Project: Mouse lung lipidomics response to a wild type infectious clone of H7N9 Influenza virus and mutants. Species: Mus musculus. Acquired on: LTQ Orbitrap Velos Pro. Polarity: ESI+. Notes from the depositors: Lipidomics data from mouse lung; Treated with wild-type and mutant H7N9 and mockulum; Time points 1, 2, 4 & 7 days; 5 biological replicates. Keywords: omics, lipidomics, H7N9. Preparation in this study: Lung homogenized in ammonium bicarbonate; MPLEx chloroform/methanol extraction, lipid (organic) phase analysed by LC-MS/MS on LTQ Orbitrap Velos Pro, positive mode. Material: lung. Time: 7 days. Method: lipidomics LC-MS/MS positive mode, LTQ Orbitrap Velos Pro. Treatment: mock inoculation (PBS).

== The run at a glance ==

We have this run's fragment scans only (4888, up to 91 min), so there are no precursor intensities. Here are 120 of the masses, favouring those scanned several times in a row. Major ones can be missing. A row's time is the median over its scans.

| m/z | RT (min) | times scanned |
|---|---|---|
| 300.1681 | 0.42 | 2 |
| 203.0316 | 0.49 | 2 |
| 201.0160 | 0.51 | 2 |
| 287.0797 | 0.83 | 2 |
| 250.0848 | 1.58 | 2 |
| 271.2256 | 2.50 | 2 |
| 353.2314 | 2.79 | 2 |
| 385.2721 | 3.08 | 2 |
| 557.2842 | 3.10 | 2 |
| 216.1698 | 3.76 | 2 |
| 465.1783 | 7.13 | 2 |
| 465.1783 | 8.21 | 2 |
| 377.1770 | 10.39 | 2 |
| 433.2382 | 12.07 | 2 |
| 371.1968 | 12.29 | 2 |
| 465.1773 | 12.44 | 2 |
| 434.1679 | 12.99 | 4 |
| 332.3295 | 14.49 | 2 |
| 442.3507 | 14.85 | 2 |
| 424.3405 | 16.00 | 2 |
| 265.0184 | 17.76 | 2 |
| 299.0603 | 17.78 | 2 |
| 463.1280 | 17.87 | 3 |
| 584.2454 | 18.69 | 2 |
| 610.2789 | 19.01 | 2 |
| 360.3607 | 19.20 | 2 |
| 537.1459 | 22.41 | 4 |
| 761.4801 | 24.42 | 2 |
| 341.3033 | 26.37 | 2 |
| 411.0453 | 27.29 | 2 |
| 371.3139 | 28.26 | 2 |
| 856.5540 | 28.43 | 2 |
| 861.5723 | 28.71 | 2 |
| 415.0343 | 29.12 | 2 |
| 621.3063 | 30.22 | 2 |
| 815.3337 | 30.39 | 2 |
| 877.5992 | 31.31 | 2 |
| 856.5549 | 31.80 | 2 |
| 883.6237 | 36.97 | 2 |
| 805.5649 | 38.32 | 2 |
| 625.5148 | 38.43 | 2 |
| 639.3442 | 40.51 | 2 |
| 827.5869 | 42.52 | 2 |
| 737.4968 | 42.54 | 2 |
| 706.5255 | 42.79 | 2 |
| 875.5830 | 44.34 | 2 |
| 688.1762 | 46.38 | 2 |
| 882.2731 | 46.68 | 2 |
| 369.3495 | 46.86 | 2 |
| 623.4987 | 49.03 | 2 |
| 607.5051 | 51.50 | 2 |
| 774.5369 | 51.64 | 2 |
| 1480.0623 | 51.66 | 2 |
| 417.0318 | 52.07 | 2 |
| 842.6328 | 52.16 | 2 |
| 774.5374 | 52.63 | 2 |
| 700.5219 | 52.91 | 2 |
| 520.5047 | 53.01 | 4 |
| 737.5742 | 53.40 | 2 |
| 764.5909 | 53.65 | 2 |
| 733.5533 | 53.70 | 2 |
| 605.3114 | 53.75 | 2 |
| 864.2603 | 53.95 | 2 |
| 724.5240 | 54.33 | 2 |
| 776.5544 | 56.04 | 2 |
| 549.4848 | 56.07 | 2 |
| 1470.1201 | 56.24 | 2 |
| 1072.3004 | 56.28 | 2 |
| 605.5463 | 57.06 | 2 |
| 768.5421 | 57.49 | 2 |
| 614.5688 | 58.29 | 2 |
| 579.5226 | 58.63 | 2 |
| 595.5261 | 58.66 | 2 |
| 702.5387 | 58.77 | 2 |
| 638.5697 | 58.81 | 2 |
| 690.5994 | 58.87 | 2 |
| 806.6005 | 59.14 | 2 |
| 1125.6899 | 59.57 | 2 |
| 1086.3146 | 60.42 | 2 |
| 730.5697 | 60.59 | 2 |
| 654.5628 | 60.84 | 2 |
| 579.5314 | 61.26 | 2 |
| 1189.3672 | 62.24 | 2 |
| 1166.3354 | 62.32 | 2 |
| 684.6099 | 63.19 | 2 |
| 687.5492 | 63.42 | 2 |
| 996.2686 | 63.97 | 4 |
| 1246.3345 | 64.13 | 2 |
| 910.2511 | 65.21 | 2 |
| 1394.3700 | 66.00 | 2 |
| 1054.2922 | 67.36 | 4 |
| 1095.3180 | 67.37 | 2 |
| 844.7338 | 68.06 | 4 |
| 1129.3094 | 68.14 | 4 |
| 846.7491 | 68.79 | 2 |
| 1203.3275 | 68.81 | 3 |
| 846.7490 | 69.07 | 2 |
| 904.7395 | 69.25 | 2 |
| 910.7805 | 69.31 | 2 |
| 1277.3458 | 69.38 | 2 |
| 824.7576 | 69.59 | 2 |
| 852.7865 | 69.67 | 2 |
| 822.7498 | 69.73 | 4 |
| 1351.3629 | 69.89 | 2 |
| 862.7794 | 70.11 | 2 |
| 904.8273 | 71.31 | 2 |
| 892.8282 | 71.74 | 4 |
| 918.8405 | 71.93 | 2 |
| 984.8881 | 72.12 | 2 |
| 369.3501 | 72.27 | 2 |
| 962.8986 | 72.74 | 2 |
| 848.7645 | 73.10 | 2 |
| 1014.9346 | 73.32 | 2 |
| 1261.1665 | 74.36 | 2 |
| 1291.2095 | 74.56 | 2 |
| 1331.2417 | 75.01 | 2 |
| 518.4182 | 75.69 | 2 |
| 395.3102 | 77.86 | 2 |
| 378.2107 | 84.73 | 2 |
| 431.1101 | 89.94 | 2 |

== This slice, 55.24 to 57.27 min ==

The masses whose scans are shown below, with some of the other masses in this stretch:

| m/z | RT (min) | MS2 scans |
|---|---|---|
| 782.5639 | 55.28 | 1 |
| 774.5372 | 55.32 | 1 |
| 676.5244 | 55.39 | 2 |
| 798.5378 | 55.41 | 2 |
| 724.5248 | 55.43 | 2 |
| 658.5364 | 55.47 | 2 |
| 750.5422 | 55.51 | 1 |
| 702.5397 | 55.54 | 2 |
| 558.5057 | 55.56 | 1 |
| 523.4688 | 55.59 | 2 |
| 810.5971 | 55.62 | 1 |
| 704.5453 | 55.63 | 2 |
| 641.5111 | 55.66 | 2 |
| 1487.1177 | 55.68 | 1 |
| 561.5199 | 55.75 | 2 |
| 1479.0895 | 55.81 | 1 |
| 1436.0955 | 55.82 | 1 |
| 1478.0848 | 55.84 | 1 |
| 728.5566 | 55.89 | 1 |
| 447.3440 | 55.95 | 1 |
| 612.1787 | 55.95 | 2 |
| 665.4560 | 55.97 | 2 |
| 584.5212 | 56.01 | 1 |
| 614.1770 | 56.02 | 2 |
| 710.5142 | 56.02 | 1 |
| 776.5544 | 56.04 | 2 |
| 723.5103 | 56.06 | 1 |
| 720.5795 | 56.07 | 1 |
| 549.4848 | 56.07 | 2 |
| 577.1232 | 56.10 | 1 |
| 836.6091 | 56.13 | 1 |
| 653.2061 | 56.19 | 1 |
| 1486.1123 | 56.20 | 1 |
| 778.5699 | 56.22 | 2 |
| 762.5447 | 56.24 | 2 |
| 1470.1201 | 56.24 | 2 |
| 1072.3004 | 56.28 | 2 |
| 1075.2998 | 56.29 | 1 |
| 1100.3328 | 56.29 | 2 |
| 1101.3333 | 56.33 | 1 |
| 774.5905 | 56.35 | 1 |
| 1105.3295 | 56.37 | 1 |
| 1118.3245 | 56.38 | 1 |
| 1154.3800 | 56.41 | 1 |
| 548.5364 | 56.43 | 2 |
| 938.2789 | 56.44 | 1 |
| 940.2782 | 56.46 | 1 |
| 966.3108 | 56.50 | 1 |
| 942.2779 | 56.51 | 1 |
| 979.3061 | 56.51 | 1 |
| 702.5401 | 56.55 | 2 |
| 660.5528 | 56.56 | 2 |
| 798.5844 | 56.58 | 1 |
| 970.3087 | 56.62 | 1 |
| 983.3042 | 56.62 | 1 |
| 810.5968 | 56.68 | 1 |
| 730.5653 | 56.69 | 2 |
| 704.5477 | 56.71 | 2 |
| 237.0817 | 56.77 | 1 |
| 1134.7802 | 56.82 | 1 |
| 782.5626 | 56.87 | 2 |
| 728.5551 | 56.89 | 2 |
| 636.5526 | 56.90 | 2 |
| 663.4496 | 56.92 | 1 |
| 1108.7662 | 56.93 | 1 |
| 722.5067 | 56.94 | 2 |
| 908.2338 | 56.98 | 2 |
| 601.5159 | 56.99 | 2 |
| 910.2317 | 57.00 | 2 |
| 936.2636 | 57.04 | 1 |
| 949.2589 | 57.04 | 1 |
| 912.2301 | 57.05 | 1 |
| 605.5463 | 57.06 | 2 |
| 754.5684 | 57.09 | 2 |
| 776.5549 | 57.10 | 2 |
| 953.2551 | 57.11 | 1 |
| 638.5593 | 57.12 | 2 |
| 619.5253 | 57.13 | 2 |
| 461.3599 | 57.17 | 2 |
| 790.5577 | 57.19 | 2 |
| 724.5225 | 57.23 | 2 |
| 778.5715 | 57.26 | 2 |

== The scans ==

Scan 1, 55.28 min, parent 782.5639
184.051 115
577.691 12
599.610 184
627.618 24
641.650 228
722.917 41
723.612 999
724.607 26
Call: Ion formula C42H82NNaO8P+; adduct and structure open. A better scan would help confirm this. Much of the strong signal is not assigned to this ion.

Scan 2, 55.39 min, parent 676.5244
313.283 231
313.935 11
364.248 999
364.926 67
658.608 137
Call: Probably PE O-32:1, C37H74NO7P, as [M+H]+. A better scan would help confirm this.

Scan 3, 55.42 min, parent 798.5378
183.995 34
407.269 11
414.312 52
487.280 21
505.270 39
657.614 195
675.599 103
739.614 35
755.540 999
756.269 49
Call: Ion formula C45H78NNaO7P+; adduct and structure open. A better scan would help confirm this.

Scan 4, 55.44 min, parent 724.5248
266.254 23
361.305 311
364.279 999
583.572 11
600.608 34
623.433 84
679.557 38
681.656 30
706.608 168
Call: Ion formula C41H75NO7P+; adduct and structure open. A better scan would help confirm this.

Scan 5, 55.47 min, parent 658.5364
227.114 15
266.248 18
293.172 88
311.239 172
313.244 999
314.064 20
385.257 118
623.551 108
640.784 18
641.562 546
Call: Ion formula C41H72NO5+; adduct and structure open. A better scan would help confirm this. Much of the strong signal is not assigned to this ion.

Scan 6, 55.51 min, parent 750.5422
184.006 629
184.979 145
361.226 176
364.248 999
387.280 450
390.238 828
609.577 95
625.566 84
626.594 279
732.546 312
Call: Ion formula probably C43H77NO7P+. Likely class: Glycerophospholipids. A better scan would help confirm this.

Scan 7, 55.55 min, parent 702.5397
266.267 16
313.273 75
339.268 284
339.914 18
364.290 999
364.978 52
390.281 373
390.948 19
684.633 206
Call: Ion formula probably C39H77NO7P+. A better scan would help confirm this.

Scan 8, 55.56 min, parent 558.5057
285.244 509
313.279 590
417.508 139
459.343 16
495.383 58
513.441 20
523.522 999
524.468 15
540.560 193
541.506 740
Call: Ion formula probably C33H68NO5+. Much of the strong signal is not assigned to this ion.

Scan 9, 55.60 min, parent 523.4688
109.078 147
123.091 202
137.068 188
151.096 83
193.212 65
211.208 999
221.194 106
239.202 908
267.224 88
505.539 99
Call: Ion formula C33H63O4+; adduct and structure open. A better scan would help confirm this.

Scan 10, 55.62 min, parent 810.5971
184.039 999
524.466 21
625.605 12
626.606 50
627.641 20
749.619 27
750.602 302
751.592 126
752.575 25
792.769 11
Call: Assigned product ions: 626.606 C39H80NO4+, 184.039 C11H6NO2+. Ion C46H85NO8P+, likely [M+H]+ of C46H84NO8P; structure open. Likely class: Glycerophospholipids.

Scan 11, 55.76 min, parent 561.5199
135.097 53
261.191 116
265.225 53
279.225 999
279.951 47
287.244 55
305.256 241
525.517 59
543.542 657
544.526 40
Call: Ion formula probably C37H69O3+. A better scan would help confirm this. Much of the strong signal is not assigned to this ion.

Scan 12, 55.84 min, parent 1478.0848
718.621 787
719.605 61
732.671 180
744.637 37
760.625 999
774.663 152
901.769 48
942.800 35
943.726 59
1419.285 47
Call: Ion formula probably C82H156N2NaO14P2+. Another ion of the same compound would help confirm this. Much of the strong signal is not assigned to this ion.

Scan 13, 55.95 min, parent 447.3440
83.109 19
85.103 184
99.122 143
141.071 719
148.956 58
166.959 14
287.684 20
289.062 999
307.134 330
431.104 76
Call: Ion formula probably C28H47O4+. Much of the strong signal is not assigned to this ion.

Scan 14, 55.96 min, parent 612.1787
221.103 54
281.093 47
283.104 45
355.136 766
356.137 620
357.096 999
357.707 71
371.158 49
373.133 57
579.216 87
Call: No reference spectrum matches. Candidate ion formulas, none certain: C29H30N3O12+, score 0.13.

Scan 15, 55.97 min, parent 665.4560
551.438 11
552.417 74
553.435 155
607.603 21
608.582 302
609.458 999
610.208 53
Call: Ion formula probably C42H64O4P+. The selected precursor is its M+2 isotope peak.

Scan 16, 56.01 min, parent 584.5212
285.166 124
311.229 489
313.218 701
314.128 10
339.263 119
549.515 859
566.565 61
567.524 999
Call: Ion formula probably C35H70NO5+.

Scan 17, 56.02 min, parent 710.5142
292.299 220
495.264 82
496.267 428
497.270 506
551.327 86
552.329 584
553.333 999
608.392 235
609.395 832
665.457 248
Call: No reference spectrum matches. Candidate ion formulas, none certain: C40H72NO9+, score 0.28. Precursor loses C2H7N to 665.457.

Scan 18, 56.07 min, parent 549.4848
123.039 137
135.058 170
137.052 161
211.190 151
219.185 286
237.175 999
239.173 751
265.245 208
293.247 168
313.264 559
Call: Ion formula C35H65O4+; adduct and structure open. A better scan would help confirm this. Much of the strong signal is not assigned to this ion.

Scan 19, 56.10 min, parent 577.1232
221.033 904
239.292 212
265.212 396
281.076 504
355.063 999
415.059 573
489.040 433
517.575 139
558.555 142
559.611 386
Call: Reads as siloxane background ion. A better scan would help confirm this.

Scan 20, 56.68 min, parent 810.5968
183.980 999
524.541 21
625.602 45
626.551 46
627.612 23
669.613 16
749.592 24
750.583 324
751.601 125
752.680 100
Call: Ion formula probably C46H85NO8P+.

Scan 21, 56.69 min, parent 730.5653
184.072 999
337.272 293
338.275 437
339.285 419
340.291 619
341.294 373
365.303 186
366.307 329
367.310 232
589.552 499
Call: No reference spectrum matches. No formula scored well.

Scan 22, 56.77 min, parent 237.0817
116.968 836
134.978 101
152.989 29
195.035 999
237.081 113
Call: Reads as inorganic or metal-containing ion.

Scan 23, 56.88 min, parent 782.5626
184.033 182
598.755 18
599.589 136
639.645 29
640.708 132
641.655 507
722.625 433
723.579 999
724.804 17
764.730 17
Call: Ion formula probably C42H82NNaO8P+.

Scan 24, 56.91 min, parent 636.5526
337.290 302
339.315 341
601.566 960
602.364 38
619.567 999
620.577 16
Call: Reads as inorganic or metal-containing ion.

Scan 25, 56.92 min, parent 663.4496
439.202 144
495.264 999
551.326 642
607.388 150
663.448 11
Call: Assigned ions: 607.388 C38H56O4P+, 551.326 C34H48O4P+, 495.264 C30H40O4P+, 439.202 C26H32O4P+. [M+H]+ of C42H63O4P, probably Tris(2,4-di-tert-butylphenyl)phosphate, CC(C)(C)c1ccc(OP(=O)(Oc2ccc(C(C)(C)C)cc2C(C)(C)C)Oc2ccc(C(C)(C)C)cc2C(C)(C)C)c(C(C)(C)C)c1. Likely class: Organic phosphoric acids and derivatives.
Ranked candidates for C42H63O4P [M+H]+:
  Tris(2,4-di-tert-butylphenyl)phosphate, CC(C)(C)c1ccc(OP(=O)(Oc2ccc(C(C)(C)C)cc2C(C)(C)C)Oc2ccc(C(C)(C)C)cc2C(C)(C)C)c(C(C)(C)C)c1 (0.80)
  tris(3,5-ditert-butylphenyl) phosphate, CC(C)(C)c1cc(OP(=O)(Oc2cc(C(C)(C)C)cc(C(C)(C)C)c2)Oc2cc(C(C)(C)C)cc(C(C)(C)C)c2)cc(C(C)(C)C)c1 (0.04)
  none of these (0.16)

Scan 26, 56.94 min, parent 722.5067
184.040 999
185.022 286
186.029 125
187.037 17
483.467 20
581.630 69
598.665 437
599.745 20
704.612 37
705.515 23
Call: Ion formula C41H73NO7P+; adduct and structure open. A better scan would help confirm this.

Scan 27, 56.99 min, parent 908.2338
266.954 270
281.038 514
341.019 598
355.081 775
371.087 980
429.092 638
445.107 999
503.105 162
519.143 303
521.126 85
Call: Reads as siloxane background ion. A better scan would help confirm this.

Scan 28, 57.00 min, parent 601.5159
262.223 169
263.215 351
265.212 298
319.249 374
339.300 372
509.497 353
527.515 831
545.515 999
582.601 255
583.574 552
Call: Ion formula probably C39H69O4+. A better scan would help confirm this. Much of the strong signal is not assigned to this ion.

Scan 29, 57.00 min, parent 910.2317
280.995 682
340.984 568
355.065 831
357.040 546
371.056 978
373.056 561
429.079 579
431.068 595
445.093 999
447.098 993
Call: Reads as siloxane background ion. A better scan would help confirm this.

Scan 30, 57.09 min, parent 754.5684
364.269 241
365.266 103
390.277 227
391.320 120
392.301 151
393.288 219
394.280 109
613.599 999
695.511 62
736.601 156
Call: Fragment formulas: 391.320 C25H43O3+, 365.266 C22H37O4+. Ion formula probably C43H81NO7P+.

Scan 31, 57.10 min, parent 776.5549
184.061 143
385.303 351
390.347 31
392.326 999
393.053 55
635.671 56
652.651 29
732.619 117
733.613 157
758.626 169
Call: Ion formula C45H79NO7P+; adduct and structure open. A better scan would help confirm this.

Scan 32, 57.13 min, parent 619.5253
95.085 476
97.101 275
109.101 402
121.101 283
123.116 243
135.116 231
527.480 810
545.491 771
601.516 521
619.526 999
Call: Ion formula probably C39H71O5+.

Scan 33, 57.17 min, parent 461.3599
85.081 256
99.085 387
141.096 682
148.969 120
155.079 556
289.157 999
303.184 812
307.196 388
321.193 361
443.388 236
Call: Ion formula probably C29H49O4+. A better scan would help confirm this. Much of the strong signal is not assigned to this ion.

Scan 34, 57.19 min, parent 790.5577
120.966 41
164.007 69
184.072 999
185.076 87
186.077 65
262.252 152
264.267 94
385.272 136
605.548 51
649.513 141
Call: Ion formula probably C42H81NO10P+. This spectrum alone may not be enough to confirm it.

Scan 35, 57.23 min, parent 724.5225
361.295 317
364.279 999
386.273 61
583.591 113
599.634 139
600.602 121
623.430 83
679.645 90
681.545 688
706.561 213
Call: Ion formula C39H76NNaO7P+; adduct and structure open. A better scan would help confirm this.

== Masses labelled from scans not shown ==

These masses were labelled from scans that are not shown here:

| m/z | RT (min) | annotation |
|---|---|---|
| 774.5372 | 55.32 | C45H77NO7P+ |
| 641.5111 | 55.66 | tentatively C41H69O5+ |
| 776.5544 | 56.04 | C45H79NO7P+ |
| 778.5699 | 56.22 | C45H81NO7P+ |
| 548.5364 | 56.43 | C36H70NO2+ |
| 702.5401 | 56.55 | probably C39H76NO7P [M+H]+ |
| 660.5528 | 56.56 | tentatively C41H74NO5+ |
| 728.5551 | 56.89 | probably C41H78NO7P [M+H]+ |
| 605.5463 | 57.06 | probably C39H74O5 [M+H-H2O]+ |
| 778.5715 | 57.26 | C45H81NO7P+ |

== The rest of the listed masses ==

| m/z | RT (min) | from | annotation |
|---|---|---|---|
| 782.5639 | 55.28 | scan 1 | probably C42H82NNaO8P+ (the spectrum may be mixed) |
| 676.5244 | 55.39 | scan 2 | likely PE O-32:1, C37H74NO7P [M+H]+ |
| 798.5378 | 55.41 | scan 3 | probably C45H78NNaO7P+ |
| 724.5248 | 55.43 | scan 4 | probably C41H75NO7P+ |
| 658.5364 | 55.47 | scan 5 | probably C41H72NO5+ (the spectrum may be mixed) |
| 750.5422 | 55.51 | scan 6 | tentatively C43H77NO7P+ |
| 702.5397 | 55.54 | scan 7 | tentatively C39H77NO7P+ |
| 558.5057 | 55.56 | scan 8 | tentatively C33H68NO5+ (the spectrum may be mixed) |
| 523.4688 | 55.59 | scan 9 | probably C33H63O4+ |
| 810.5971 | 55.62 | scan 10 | probably C46H84NO8P [M+H]+ |
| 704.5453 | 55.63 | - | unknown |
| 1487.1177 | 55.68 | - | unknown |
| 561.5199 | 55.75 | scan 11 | tentatively C37H69O3+ (the spectrum may be mixed) |
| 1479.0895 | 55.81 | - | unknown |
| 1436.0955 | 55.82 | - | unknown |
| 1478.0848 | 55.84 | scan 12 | tentatively C82H156N2NaO14P2+ (the spectrum may be mixed) |
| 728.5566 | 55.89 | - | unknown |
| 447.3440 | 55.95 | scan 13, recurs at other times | tentatively C28H47O4+ (the spectrum may be mixed) (perhaps background, or a peak's tail) |
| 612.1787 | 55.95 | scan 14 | unknown |
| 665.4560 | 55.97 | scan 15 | perhaps an isotope peak of C42H64O4P+ |
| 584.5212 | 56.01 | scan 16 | tentatively C35H70NO5+ |
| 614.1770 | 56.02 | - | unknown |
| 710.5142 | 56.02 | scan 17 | unknown |
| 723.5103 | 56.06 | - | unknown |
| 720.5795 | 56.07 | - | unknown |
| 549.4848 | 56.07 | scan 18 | probably C35H65O4+ (the spectrum may be mixed) |
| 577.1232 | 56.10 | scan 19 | probably a siloxane background ion |
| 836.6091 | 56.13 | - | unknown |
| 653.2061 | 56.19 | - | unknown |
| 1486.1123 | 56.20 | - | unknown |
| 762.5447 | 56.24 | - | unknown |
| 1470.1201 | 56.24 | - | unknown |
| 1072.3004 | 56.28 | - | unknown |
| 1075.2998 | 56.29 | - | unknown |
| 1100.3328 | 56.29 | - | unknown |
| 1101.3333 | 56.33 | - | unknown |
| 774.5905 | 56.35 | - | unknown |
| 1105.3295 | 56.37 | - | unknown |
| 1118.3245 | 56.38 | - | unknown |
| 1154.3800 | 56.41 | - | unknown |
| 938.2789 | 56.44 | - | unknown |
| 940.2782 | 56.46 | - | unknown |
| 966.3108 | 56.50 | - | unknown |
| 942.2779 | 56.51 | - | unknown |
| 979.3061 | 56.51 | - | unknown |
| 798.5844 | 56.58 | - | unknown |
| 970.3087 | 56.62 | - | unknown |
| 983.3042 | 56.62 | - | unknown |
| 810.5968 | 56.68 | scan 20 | tentatively C46H85NO8P+ |
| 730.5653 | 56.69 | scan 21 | unknown |
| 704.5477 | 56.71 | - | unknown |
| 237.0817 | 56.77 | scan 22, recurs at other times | probably an inorganic or metal-containing ion (perhaps background, or a peak's tail) |
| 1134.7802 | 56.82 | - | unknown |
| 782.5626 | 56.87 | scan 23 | tentatively C42H82NNaO8P+ |
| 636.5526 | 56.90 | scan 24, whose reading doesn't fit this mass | unknown |
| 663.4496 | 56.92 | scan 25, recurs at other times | likely Tris(2,4-di-tert-butylphenyl)phosphate, C42H63O4P [M+H]+, usually a lab contaminant (perhaps background, or a peak's tail) |
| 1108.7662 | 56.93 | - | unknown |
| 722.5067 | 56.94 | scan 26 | probably C41H73NO7P+ |
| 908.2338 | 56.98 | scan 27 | probably a siloxane background ion |
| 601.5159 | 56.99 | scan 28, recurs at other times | tentatively C39H69O4+ (the spectrum may be mixed) (perhaps background, or a peak's tail) |
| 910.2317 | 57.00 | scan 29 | probably a siloxane background ion |
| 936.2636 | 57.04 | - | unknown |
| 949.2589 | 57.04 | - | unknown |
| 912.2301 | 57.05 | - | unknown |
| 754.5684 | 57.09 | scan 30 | tentatively C43H81NO7P+ |
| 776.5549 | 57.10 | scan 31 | probably C45H79NO7P+ |
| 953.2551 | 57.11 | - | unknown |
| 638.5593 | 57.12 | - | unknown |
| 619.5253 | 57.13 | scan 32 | tentatively C39H71O5+ |
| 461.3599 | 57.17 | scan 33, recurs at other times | tentatively C29H49O4+ (the spectrum may be mixed) (perhaps background, or a peak's tail) |
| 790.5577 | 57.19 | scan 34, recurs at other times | tentatively C42H81NO10P+ (perhaps background, or a peak's tail) |
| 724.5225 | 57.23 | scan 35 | probably C39H76NNaO7P+ |